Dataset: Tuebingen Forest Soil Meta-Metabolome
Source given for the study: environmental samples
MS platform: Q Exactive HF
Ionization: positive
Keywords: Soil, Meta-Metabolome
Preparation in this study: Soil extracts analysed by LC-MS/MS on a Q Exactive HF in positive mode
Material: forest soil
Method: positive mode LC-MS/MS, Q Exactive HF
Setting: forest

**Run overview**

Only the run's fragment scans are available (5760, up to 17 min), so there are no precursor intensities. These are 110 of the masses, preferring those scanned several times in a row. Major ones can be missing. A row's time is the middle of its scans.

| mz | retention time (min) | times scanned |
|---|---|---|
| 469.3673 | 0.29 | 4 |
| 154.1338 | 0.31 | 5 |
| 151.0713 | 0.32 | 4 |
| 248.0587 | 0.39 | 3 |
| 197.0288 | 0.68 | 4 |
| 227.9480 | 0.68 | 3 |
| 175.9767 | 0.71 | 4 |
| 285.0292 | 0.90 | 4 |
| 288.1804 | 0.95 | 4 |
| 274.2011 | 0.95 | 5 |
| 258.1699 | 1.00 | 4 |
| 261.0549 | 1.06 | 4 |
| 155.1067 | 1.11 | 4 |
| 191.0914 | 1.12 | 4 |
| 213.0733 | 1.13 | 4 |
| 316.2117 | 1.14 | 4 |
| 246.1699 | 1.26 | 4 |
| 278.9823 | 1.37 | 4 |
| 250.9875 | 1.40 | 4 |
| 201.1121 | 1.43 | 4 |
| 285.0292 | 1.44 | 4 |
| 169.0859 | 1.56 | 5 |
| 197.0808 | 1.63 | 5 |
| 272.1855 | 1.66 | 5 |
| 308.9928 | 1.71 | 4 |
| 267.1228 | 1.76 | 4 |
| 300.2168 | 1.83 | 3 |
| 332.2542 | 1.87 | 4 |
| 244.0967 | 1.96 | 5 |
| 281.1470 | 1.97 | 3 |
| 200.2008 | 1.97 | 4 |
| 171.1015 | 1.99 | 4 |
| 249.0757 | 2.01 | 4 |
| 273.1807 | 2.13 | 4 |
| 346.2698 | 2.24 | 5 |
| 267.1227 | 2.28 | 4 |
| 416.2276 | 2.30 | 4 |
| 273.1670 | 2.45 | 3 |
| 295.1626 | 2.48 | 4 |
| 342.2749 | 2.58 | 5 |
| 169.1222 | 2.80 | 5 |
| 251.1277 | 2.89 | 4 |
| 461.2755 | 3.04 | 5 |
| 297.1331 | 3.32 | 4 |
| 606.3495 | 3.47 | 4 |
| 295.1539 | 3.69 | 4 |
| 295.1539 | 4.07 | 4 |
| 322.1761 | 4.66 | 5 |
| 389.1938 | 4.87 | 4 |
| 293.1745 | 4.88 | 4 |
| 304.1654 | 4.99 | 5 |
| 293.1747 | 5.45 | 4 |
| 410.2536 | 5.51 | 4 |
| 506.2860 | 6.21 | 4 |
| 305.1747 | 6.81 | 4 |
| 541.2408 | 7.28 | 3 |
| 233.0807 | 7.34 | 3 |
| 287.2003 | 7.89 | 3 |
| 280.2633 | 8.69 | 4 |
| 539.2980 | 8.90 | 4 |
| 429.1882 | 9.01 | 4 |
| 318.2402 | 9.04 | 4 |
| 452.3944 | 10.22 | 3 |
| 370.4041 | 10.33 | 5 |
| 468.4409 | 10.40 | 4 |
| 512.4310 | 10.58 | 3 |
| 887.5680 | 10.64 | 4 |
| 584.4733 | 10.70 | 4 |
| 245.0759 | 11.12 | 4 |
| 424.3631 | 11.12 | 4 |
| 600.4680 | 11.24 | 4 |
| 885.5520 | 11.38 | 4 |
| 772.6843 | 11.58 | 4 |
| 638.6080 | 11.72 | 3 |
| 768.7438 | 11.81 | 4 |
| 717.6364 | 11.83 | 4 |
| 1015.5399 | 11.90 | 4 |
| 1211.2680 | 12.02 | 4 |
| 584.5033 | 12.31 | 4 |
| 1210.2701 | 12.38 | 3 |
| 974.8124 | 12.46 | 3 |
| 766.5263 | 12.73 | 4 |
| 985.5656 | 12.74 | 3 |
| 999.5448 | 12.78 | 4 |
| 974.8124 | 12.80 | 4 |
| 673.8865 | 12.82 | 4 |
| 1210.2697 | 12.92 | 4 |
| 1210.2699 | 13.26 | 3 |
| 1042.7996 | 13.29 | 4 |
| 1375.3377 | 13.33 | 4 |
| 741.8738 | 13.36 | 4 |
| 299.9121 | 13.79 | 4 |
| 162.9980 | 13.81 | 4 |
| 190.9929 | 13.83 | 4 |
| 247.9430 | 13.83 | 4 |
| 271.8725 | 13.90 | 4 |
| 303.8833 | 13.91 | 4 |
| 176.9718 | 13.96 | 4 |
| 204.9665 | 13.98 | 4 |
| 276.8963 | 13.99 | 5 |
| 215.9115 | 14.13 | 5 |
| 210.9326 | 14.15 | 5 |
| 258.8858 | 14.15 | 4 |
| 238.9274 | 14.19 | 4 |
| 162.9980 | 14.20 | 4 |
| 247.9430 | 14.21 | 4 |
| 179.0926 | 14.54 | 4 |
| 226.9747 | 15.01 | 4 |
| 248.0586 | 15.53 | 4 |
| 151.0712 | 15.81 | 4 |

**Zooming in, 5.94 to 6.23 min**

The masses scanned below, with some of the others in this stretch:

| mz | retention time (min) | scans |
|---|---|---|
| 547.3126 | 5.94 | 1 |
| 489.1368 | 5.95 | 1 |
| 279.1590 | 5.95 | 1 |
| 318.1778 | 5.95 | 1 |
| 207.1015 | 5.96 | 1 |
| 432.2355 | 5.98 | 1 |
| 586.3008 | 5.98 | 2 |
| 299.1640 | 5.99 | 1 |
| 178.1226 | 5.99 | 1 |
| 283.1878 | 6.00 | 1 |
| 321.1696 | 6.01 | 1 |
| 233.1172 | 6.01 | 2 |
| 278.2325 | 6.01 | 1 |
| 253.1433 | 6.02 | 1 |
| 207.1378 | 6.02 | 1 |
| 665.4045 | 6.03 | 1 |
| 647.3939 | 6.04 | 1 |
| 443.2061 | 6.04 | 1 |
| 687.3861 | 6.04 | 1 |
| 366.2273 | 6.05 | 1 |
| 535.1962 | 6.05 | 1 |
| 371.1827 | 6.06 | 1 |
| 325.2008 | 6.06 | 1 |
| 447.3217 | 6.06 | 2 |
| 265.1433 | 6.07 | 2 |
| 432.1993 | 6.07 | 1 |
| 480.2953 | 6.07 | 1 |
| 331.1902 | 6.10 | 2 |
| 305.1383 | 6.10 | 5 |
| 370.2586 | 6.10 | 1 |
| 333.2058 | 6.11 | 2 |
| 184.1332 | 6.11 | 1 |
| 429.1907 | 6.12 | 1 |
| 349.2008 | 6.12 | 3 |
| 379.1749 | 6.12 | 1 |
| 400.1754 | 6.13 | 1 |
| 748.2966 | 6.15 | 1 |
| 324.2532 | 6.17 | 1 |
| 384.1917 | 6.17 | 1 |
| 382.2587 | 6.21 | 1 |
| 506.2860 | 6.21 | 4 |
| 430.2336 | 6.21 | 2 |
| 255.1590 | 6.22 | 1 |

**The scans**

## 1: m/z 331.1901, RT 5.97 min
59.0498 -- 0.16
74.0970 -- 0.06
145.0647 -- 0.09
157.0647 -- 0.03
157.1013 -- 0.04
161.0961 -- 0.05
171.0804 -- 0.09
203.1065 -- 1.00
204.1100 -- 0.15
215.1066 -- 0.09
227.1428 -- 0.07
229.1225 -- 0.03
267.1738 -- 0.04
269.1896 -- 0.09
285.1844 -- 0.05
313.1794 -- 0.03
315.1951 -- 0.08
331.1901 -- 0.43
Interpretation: [M+H]+ of C20H26O4; a weak lead is 15-Hydroxy-7-oxodehydroabietic acid, CC(C)(O)c1ccc2c(c1)C(=O)CC1C(C)(C(=O)O)CCCC21C or something close to it.
Fragment ions:
331.1901 = precursor
227.1428 = C16H19O+
215.1066 = C14H15O2+
203.1065 = C13H15O2+
171.0804 = C12H11O+
161.0961 = C11H13O+
157.1013 = C12H13+
145.0647 = C10H9O+
59.0498 = C3H7O+
Ranked candidates for C20H26O4 [M+H]+:
15-Hydroxy-7-oxodehydroabietic acid, CC(C)(O)c1ccc2c(c1)C(=O)CC1C(C)(C(=O)O)CCCC21C: 0.14
CC(C(=O)O)c1ccc2c(c1)CCC1C(C)(C(=O)O)CCCC21C: 0.06
not listed: 0.80

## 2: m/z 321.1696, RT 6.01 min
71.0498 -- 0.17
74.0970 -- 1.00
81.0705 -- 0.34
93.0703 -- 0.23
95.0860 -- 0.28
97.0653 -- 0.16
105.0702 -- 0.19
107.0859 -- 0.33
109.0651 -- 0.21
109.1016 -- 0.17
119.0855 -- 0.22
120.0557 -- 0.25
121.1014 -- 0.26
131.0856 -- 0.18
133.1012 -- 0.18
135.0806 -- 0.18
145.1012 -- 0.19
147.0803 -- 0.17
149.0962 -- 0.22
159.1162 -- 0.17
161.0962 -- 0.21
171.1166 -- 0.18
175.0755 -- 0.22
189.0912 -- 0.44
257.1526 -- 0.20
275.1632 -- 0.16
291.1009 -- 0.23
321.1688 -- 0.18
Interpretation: By mass alone: 120.0557 C6H6N3+, 119.0855 C9H11+, 109.1016 C8H13+, 109.0651 C7H9O+, 107.0859 C8H11+, 105.0702 C8H9+, 97.0653 C6H9O+, 95.0860 C7H11+, 93.0703 C7H9+, 81.0705 C6H9+, 74.0970 C4H12N+, 71.0498 C4H7O+. No confident formula. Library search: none.

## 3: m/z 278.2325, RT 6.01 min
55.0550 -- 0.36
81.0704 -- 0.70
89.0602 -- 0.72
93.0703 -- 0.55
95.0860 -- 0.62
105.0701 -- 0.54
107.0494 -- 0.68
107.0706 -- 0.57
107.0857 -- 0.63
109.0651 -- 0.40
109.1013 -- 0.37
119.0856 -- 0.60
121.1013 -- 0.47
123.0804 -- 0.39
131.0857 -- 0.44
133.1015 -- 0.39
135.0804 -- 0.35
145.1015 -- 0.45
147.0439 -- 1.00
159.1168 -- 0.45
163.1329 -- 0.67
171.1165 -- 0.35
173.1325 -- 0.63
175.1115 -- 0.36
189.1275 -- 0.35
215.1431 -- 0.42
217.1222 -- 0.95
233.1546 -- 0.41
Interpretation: Ion formula probably C14H32NO4+. This ion alone may not settle the call.
Fragment ions:
163.1329 = C8H19O3+
119.0856 = C9H11+
109.1013 = C8H13+
109.0651 = C7H9O+
107.0857 = C8H11+
107.0706 = C4H11O3+
107.0494 = C7H7O+
105.0701 = C8H9+
95.0860 = C7H11+
93.0703 = C7H9+
81.0704 = C6H9+
55.0550 = C4H7+

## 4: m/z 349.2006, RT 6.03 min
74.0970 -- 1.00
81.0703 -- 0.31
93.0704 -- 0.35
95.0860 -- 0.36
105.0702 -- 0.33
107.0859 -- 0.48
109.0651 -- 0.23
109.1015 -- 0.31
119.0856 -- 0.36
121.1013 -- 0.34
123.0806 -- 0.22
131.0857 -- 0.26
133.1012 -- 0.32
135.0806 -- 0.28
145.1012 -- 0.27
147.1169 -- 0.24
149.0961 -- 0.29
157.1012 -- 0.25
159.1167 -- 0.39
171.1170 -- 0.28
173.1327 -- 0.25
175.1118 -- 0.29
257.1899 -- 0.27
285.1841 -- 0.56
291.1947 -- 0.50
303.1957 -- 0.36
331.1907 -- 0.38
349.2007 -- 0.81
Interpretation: C20H29O5+; most likely C20H28O5 as [M+H]+. No structure assigned.
Fragment ions:
349.2007 = precursor
331.1907 = C20H27O4+
303.1957 = C19H27O3+
257.1899 = C18H25O+
175.1118 = C12H15O+
173.1327 = C13H17+
171.1170 = C13H15+
157.1012 = C12H13+
147.1169 = C11H15+
119.0856 = C9H11+
109.1015 = C8H13+
109.0651 = C7H9O+
107.0859 = C8H11+
105.0702 = C8H9+
95.0860 = C7H11+
93.0704 = C7H9+
81.0703 = C6H9+

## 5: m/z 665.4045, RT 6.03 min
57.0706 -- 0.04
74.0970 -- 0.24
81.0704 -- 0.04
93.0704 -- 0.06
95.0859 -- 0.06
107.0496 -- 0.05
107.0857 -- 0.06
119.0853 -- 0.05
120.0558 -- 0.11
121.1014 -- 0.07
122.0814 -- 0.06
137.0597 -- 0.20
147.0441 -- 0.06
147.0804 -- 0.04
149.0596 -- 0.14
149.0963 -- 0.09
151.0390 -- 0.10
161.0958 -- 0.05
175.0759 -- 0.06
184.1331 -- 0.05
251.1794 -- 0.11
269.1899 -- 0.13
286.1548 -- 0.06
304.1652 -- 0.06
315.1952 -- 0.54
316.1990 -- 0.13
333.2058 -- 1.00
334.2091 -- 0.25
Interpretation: Composition C40H57O8+; not identified further. Class: Prenol lipids.
Fragment ions:
333.2058 = C20H29O4+
315.1952 = C20H27O3+
269.1899 = C19H25O+
251.1794 = C19H23+
175.0759 = C11H11O2+
161.0958 = C11H13O+
151.0390 = C8H7O3+
149.0596 = C9H9O2+
147.0441 = C9H7O2+
137.0597 = C8H9O2+
119.0853 = C9H11+
107.0857 = C8H11+
107.0496 = C7H7O+
95.0859 = C7H11+
93.0704 = C7H9+
81.0704 = C6H9+

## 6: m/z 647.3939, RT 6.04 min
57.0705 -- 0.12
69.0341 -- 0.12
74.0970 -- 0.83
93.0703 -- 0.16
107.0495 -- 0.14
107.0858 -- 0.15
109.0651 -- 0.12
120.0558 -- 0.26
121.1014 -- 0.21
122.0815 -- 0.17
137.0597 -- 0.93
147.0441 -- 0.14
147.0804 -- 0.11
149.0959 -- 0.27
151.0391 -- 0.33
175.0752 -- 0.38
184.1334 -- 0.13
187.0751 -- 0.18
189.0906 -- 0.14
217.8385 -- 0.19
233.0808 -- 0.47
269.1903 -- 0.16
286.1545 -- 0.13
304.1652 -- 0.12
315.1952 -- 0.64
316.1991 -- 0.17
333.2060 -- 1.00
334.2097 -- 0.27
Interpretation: Composition C40H55O7+; not identified further. This ion alone may not settle the call.
Fragment ions:
333.2060 = C20H29O4+
315.1952 = C20H27O3+
269.1903 = C19H25O+
233.0808 = C13H13O4+
189.0906 = C12H13O2+
187.0751 = C12H11O2+
175.0752 = C11H11O2+
151.0391 = C8H7O3+
147.0441 = C9H7O2+
137.0597 = C8H9O2+
109.0651 = C7H9O+
107.0858 = C8H11+
107.0495 = C7H7O+
93.0703 = C7H9+
69.0341 = C4H5O+
57.0705 = C4H9+

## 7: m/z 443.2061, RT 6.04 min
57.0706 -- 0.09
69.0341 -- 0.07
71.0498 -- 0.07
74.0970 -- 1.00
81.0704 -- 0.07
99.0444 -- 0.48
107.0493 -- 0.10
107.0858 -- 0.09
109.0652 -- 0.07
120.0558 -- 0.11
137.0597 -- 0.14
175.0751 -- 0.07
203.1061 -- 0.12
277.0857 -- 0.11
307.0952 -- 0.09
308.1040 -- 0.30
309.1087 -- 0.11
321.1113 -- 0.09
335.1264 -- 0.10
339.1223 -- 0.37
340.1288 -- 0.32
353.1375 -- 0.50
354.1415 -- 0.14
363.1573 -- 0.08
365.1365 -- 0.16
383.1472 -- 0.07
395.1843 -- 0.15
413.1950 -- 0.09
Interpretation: By mass alone: 120.0558 C6H6N3+, 109.0652 C7H9O+, 107.0858 C8H11+, 107.0493 C7H7O+, 99.0444 C5H7O2+, 81.0704 C6H9+, 74.0970 C4H12N+, 71.0498 C4H7O+, 69.0341 C4H5O+. No confident formula. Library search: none.

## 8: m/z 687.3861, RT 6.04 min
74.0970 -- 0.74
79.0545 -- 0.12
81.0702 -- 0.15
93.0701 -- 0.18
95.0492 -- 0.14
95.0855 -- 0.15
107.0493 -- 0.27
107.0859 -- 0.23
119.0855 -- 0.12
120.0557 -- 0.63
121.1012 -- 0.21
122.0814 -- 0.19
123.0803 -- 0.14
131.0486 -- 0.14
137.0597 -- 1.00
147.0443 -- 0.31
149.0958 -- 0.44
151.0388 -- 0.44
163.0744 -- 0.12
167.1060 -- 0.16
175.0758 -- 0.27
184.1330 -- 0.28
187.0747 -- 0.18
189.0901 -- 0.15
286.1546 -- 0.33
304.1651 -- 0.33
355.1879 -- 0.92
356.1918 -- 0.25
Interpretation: Ion formula probably C40H56NaO8+. This scan alone may not settle the call.
Fragment ions:
355.1879 = C20H28NaO4+
304.1651 = C16H25NaO4+•
286.1546 = C16H23NaO3+•
175.0758 = C11H11O2+
151.0388 = C8H7O3+
147.0443 = C9H7O2+
137.0597 = C8H9O2+
131.0486 = C9H7O+
119.0855 = C9H11+
107.0859 = C8H11+
107.0493 = C7H7O+
95.0855 = C7H11+
95.0492 = C6H7O+
93.0701 = C7H9+
81.0702 = C6H9+
79.0545 = C6H7+

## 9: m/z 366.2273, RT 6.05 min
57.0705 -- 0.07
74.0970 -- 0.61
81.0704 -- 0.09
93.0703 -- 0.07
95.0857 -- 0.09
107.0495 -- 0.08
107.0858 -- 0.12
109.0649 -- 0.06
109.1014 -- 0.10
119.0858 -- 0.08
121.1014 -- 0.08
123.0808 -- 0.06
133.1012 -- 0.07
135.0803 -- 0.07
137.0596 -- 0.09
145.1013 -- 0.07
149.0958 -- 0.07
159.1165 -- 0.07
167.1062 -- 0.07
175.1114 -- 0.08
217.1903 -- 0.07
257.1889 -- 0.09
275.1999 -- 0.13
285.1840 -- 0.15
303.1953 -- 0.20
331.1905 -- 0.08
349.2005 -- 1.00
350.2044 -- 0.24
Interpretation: Composition C20H32NO5+; not identified further.

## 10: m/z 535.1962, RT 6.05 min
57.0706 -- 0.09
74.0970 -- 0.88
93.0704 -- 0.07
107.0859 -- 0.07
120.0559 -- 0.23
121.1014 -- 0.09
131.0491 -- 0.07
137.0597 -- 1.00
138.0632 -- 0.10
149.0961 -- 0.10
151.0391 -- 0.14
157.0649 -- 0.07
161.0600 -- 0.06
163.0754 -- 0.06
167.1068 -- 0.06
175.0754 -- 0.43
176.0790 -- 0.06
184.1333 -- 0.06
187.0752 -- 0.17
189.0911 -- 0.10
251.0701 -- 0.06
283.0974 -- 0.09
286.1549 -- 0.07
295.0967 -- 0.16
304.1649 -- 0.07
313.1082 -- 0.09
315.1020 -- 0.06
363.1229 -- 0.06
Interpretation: Ion formula probably C30H31O9+.
Fragment ions:
363.1229 = C22H19O5+
315.1020 = C21H15O3+
313.1082 = C18H17O5+
295.0967 = C18H15O4+
283.0974 = C17H15O4+
251.0701 = C16H11O3+
189.0911 = C12H13O2+
187.0752 = C12H11O2+
175.0754 = C11H11O2+
167.1068 = C10H15O2+
163.0754 = C10H11O2+
161.0600 = C10H9O2+
157.0649 = C11H9O+
151.0391 = C8H7O3+
137.0597 = C8H9O2+
131.0491 = C9H7O+
107.0859 = C8H11+
93.0704 = C7H9+
57.0706 = C4H9+

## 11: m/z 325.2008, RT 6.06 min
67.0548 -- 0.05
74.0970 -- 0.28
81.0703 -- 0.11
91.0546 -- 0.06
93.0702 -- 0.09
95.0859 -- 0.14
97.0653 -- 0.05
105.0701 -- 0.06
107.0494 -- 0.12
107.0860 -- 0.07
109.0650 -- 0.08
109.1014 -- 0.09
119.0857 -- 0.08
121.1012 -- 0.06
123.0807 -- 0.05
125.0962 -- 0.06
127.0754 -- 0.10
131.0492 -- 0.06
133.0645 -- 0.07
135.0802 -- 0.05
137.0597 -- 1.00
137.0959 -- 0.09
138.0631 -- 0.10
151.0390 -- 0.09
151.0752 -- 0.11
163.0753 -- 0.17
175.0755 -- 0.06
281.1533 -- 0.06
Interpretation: C18H29O5+; most likely C18H28O5 as [M+H]+. No structure assigned.
Fragment ions:
175.0755 = C11H11O2+
163.0753 = C10H11O2+
151.0752 = C9H11O2+
151.0390 = C8H7O3+
137.0959 = C9H13O+
137.0597 = C8H9O2+
133.0645 = C9H9O+
131.0492 = C9H7O+
127.0754 = C7H11O2+
125.0962 = C8H13O+
119.0857 = C9H11+
109.1014 = C8H13+
109.0650 = C7H9O+
107.0860 = C8H11+
107.0494 = C7H7O+
105.0701 = C8H9+
97.0653 = C6H9O+
95.0859 = C7H11+
93.0702 = C7H9+
91.0546 = C7H7+
81.0703 = C6H9+
67.0548 = C5H7+

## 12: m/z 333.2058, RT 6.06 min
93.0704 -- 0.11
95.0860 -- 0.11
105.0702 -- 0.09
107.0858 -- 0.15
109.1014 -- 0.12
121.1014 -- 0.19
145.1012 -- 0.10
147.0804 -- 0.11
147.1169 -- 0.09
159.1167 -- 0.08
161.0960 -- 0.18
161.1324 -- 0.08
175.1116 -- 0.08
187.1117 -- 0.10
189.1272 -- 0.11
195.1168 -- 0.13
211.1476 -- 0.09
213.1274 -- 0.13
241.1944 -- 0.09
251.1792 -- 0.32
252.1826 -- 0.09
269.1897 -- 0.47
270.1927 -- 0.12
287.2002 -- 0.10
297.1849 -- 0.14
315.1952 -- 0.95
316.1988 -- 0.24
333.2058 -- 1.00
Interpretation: C20H29O4+; most likely C20H28O4 as [M+H]+. No structure assigned.
Fragment ions:
333.2058 = precursor
315.1952 = C20H27O3+
297.1849 = C20H25O2+
269.1897 = C19H25O+
251.1792 = C19H23+
213.1274 = C15H17O+
189.1272 = C13H17O+
187.1117 = C13H15O+
175.1116 = C12H15O+
161.1324 = C12H17+
161.0960 = C11H13O+
147.1169 = C11H15+
109.1014 = C8H13+
107.0858 = C8H11+
105.0702 = C8H9+
95.0860 = C7H11+
93.0704 = C7H9+

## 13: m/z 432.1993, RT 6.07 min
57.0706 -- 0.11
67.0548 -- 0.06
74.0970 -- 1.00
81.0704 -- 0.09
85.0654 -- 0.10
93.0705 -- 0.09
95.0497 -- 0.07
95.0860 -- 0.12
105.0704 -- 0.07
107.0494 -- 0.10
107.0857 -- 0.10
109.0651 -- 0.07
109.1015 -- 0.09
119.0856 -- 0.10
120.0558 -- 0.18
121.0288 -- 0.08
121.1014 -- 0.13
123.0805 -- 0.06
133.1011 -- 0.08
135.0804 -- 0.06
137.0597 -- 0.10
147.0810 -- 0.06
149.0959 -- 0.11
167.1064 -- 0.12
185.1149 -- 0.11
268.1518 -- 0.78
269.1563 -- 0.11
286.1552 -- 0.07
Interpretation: By mass alone: 120.0558 C6H6N3+, 119.0856 C9H11+, 109.1015 C8H13+, 109.0651 C7H9O+, 107.0857 C8H11+, 107.0494 C7H7O+, 105.0704 C8H9+, 95.0860 C7H11+, 95.0497 C6H7O+, 93.0705 C7H9+, 85.0654 C5H9O+, 81.0704 C6H9+, 74.0970 C4H12N+, 67.0548 C5H7+. No confident formula. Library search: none.

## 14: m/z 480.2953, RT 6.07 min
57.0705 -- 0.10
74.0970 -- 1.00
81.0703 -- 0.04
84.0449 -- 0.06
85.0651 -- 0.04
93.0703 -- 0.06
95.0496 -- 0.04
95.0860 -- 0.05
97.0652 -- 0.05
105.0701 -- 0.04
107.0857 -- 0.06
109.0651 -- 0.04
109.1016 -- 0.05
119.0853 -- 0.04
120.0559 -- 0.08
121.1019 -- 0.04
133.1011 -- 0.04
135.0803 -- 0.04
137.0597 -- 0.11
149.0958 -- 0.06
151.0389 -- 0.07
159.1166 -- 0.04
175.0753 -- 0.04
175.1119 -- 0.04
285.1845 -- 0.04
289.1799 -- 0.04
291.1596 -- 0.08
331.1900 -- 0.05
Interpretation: Ion formula probably C26H42NO7+.
Fragment ions:
291.1596 = C17H23O4+
175.0753 = C11H11O2+
151.0389 = C8H7O3+
137.0597 = C8H9O2+
109.1016 = C8H13+
109.0651 = C7H9O+
107.0857 = C8H11+
105.0701 = C8H9+
97.0652 = C6H9O+
95.0860 = C7H11+
93.0703 = C7H9+
57.0705 = C4H9+

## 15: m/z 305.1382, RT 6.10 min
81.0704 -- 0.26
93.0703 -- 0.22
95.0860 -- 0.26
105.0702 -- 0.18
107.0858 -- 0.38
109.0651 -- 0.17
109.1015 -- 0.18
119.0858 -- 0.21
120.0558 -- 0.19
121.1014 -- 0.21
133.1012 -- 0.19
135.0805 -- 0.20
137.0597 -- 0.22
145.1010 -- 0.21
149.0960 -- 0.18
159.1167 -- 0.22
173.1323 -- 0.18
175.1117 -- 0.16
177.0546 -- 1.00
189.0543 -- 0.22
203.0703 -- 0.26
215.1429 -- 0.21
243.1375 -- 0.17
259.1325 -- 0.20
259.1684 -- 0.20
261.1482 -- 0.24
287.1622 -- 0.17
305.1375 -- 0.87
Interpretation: Composition C17H21O5+; not identified further.
Fragment ions:
305.1375 = precursor
261.1482 = C16H21O3+
259.1325 = C16H19O3+
243.1375 = C16H19O2+
215.1429 = C15H19O+
203.0703 = C12H11O3+
189.0543 = C11H9O3+
177.0546 = C10H9O3+
175.1117 = C12H15O+
173.1323 = C13H17+
137.0597 = C8H9O2+
119.0858 = C9H11+
109.1015 = C8H13+
109.0651 = C7H9O+
107.0858 = C8H11+
105.0702 = C8H9+
95.0860 = C7H11+
93.0703 = C7H9+
81.0704 = C6H9+

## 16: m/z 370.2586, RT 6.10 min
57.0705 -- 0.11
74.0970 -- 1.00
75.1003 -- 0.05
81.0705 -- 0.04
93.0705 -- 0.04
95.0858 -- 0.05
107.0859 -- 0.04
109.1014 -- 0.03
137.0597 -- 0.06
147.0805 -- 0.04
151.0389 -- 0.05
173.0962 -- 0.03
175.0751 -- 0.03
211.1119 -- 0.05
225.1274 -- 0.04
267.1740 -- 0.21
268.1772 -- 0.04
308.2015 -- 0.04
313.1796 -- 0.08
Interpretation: Composition C20H36NO5+; not identified further.
Fragment ions:
151.0389 = C8H7O3+
137.0597 = C8H9O2+
95.0858 = C7H11+
81.0705 = C6H9+
57.0705 = C4H9+

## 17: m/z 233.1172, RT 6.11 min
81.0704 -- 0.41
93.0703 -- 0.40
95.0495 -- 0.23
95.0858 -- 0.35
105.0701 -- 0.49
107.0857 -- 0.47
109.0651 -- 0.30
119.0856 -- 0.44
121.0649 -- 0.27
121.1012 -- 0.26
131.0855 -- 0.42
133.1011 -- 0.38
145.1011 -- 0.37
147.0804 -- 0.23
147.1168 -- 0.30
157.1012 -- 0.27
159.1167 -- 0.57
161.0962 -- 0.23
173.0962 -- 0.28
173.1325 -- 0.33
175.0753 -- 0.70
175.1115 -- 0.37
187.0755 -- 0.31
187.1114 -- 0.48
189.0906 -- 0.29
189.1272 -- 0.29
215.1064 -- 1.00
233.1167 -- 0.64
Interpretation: Composition C14H17O3+; not identified further.
Fragment ions:
233.1167 = precursor
215.1064 = C14H15O2+
189.1272 = C13H17O+
189.0906 = C12H13O2+
187.1114 = C13H15O+
187.0755 = C12H11O2+
175.1115 = C12H15O+
175.0753 = C11H11O2+
173.0962 = C12H13O+
161.0962 = C11H13O+
157.1012 = C12H13+
147.1168 = C11H15+
121.0649 = C8H9O+
119.0856 = C9H11+
109.0651 = C7H9O+
107.0857 = C8H11+
105.0701 = C8H9+
95.0858 = C7H11+
95.0495 = C6H7O+
93.0703 = C7H9+
81.0704 = C6H9+

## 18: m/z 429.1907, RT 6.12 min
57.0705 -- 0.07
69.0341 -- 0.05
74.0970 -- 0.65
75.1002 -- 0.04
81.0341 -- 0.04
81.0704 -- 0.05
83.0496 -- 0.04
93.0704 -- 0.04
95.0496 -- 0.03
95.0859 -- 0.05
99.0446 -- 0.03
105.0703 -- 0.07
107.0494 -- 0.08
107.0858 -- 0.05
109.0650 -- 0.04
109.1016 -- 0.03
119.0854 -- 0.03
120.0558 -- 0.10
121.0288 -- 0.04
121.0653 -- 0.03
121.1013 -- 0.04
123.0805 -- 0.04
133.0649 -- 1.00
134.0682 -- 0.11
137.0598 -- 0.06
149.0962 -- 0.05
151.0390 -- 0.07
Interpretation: C24H29O7+; most likely C24H28O7 as [M+H]+. No structure assigned.
Fragment ions:
151.0390 = C8H7O3+
137.0598 = C8H9O2+
133.0649 = C9H9O+
109.0650 = C7H9O+
107.0858 = C8H11+
107.0494 = C7H7O+
105.0703 = C8H9+
95.0859 = C7H11+
81.0704 = C6H9+
81.0341 = C5H5O+
69.0341 = C4H5O+
57.0705 = C4H9+

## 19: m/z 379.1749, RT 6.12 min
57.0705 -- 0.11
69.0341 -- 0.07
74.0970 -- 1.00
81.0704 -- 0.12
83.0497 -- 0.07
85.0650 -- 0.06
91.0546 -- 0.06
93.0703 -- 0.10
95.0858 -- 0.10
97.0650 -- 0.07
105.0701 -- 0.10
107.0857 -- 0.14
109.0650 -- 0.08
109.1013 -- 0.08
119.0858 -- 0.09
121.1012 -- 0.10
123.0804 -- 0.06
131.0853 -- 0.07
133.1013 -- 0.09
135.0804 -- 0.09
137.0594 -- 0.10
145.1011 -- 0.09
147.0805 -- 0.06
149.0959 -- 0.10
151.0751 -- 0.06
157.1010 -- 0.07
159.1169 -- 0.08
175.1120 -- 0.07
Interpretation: C20H27O7+; most likely C20H26O7 as [M+H]+. No structure assigned. Much of the strong signal is not assigned to this ion.

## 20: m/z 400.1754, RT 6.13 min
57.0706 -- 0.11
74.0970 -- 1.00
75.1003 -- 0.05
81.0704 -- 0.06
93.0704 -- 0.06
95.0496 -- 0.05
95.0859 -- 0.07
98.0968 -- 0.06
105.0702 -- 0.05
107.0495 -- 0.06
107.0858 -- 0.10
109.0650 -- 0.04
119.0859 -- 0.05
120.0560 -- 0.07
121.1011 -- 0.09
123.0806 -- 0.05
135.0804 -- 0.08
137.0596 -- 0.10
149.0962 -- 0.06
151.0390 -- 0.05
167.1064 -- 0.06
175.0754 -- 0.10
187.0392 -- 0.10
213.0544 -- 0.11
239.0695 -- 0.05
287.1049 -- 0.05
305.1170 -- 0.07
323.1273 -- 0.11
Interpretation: Ion formula probably C22H26NO6+.
Fragment ions:
305.1170 = C20H17O3+
213.0544 = C13H9O3+
187.0392 = C11H7O3+
175.0754 = C11H11O2+
167.1064 = C10H15O2+
151.0390 = C8H7O3+
137.0596 = C8H9O2+
119.0859 = C9H11+
109.0650 = C7H9O+
107.0858 = C8H11+
107.0495 = C7H7O+
105.0702 = C8H9+
98.0968 = C6H12N+
95.0859 = C7H11+
95.0496 = C6H7O+
93.0704 = C7H9+
81.0704 = C6H9+
74.0970 = C4H12N+
57.0706 = C4H9+

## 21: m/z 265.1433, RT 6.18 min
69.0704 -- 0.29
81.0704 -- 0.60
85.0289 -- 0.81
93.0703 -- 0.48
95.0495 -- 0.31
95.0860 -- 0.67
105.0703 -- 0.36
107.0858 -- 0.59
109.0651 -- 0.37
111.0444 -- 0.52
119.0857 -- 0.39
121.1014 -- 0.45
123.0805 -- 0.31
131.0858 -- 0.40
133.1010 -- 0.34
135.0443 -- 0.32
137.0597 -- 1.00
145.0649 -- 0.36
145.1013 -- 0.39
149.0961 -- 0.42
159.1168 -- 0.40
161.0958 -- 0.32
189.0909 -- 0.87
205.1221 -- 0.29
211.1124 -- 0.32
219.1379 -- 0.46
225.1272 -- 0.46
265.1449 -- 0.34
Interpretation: Composition C15H21O4+; not identified further.
Fragment ions:
265.1449 = precursor
219.1379 = C14H19O2+
211.1124 = C15H15O+
205.1221 = C13H17O2+
189.0909 = C12H13O2+
161.0958 = C11H13O+
145.0649 = C10H9O+
137.0597 = C8H9O2+
135.0443 = C8H7O2+
119.0857 = C9H11+
111.0444 = C6H7O2+
109.0651 = C7H9O+
107.0858 = C8H11+
105.0703 = C8H9+
95.0860 = C7H11+
95.0495 = C6H7O+
93.0703 = C7H9+
85.0289 = C4H5O2+
81.0704 = C6H9+
69.0704 = C5H9+

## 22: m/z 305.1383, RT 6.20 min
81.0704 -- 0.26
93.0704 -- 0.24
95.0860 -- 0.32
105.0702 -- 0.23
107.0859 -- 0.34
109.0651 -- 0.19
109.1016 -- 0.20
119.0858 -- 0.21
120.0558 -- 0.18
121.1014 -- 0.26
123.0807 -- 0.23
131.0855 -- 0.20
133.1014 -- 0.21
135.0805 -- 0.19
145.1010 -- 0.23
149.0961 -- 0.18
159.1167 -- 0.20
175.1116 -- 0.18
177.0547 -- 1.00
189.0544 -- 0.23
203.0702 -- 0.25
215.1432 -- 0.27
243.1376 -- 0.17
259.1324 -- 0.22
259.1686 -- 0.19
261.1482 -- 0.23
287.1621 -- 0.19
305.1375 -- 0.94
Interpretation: Composition C17H21O5+; not identified further.
Fragment ions:
305.1375 = precursor
261.1482 = C16H21O3+
243.1376 = C16H19O2+
215.1432 = C15H19O+
203.0702 = C12H11O3+
189.0544 = C11H9O3+
177.0547 = C10H9O3+
175.1116 = C12H15O+
119.0858 = C9H11+
109.1016 = C8H13+
109.0651 = C7H9O+
107.0859 = C8H11+
105.0702 = C8H9+
95.0860 = C7H11+
93.0704 = C7H9+
81.0704 = C6H9+

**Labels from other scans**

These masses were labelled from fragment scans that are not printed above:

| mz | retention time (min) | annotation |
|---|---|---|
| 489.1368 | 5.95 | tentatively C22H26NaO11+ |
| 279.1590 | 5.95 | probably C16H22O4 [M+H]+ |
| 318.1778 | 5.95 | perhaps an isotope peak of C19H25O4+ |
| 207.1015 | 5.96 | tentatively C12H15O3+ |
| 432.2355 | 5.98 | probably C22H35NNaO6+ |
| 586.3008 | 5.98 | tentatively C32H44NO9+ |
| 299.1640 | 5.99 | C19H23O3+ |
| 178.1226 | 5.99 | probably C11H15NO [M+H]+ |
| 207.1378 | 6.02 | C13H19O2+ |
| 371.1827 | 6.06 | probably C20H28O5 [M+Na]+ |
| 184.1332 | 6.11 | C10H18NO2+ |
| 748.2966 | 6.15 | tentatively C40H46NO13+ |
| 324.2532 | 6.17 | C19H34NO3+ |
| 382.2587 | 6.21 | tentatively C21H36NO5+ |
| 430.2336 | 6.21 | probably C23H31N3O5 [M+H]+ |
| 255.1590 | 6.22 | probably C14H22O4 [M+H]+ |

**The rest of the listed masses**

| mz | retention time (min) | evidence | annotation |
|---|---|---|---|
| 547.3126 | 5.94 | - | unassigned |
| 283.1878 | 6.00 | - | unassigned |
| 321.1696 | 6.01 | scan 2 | unassigned |
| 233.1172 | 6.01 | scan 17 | C14H17O3+ |
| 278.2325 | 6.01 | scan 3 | tentatively C14H32NO4+ |
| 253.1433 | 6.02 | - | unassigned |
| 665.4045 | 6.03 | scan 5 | C40H57O8+ |
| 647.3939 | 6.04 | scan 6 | probably C40H55O7+ |
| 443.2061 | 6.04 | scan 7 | unassigned |
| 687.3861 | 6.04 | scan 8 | tentatively C40H56NaO8+ |
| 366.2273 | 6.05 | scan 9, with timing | probably [M+NH4]+ of the molecule that gives 371.1827 (C20H28O5) |
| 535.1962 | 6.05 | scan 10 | tentatively C30H31O9+ |
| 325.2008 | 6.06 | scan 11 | probably C18H28O5 [M+H]+ |
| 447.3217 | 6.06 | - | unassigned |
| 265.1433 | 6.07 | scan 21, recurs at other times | C15H21O4+ (perhaps background, or a peak's tail) |
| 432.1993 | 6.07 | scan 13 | unassigned |
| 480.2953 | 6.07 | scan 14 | tentatively C26H42NO7+ |
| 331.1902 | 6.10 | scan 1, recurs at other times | tentatively 15-Hydroxy-7-oxodehydroabietic acid or an isomer, C20H26O4 [M+H]+ (perhaps background, or a peak's tail) |
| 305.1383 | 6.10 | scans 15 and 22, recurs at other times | C17H21O5+ (perhaps background, or a peak's tail) |
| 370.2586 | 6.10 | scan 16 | C20H36NO5+ |
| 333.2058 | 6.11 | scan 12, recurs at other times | probably C20H28O4 [M+H]+ (perhaps background, or a peak's tail) |
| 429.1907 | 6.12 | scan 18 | probably C24H28O7 [M+H]+ |
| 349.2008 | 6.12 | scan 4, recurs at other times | probably C20H28O5 [M+H]+ (perhaps background, or a peak's tail) |
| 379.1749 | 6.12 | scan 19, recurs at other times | probably C20H26O7 [M+H]+ (the spectrum may be mixed) (perhaps background, or a peak's tail) |
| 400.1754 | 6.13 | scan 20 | tentatively C22H26NO6+ |
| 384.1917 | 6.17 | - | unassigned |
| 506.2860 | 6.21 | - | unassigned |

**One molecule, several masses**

- At 6.06 min, 2 masses probably come from one molecule, C20H28O5: 371.1827 [M+Na]+ and 366.2273 [M+NH4]+.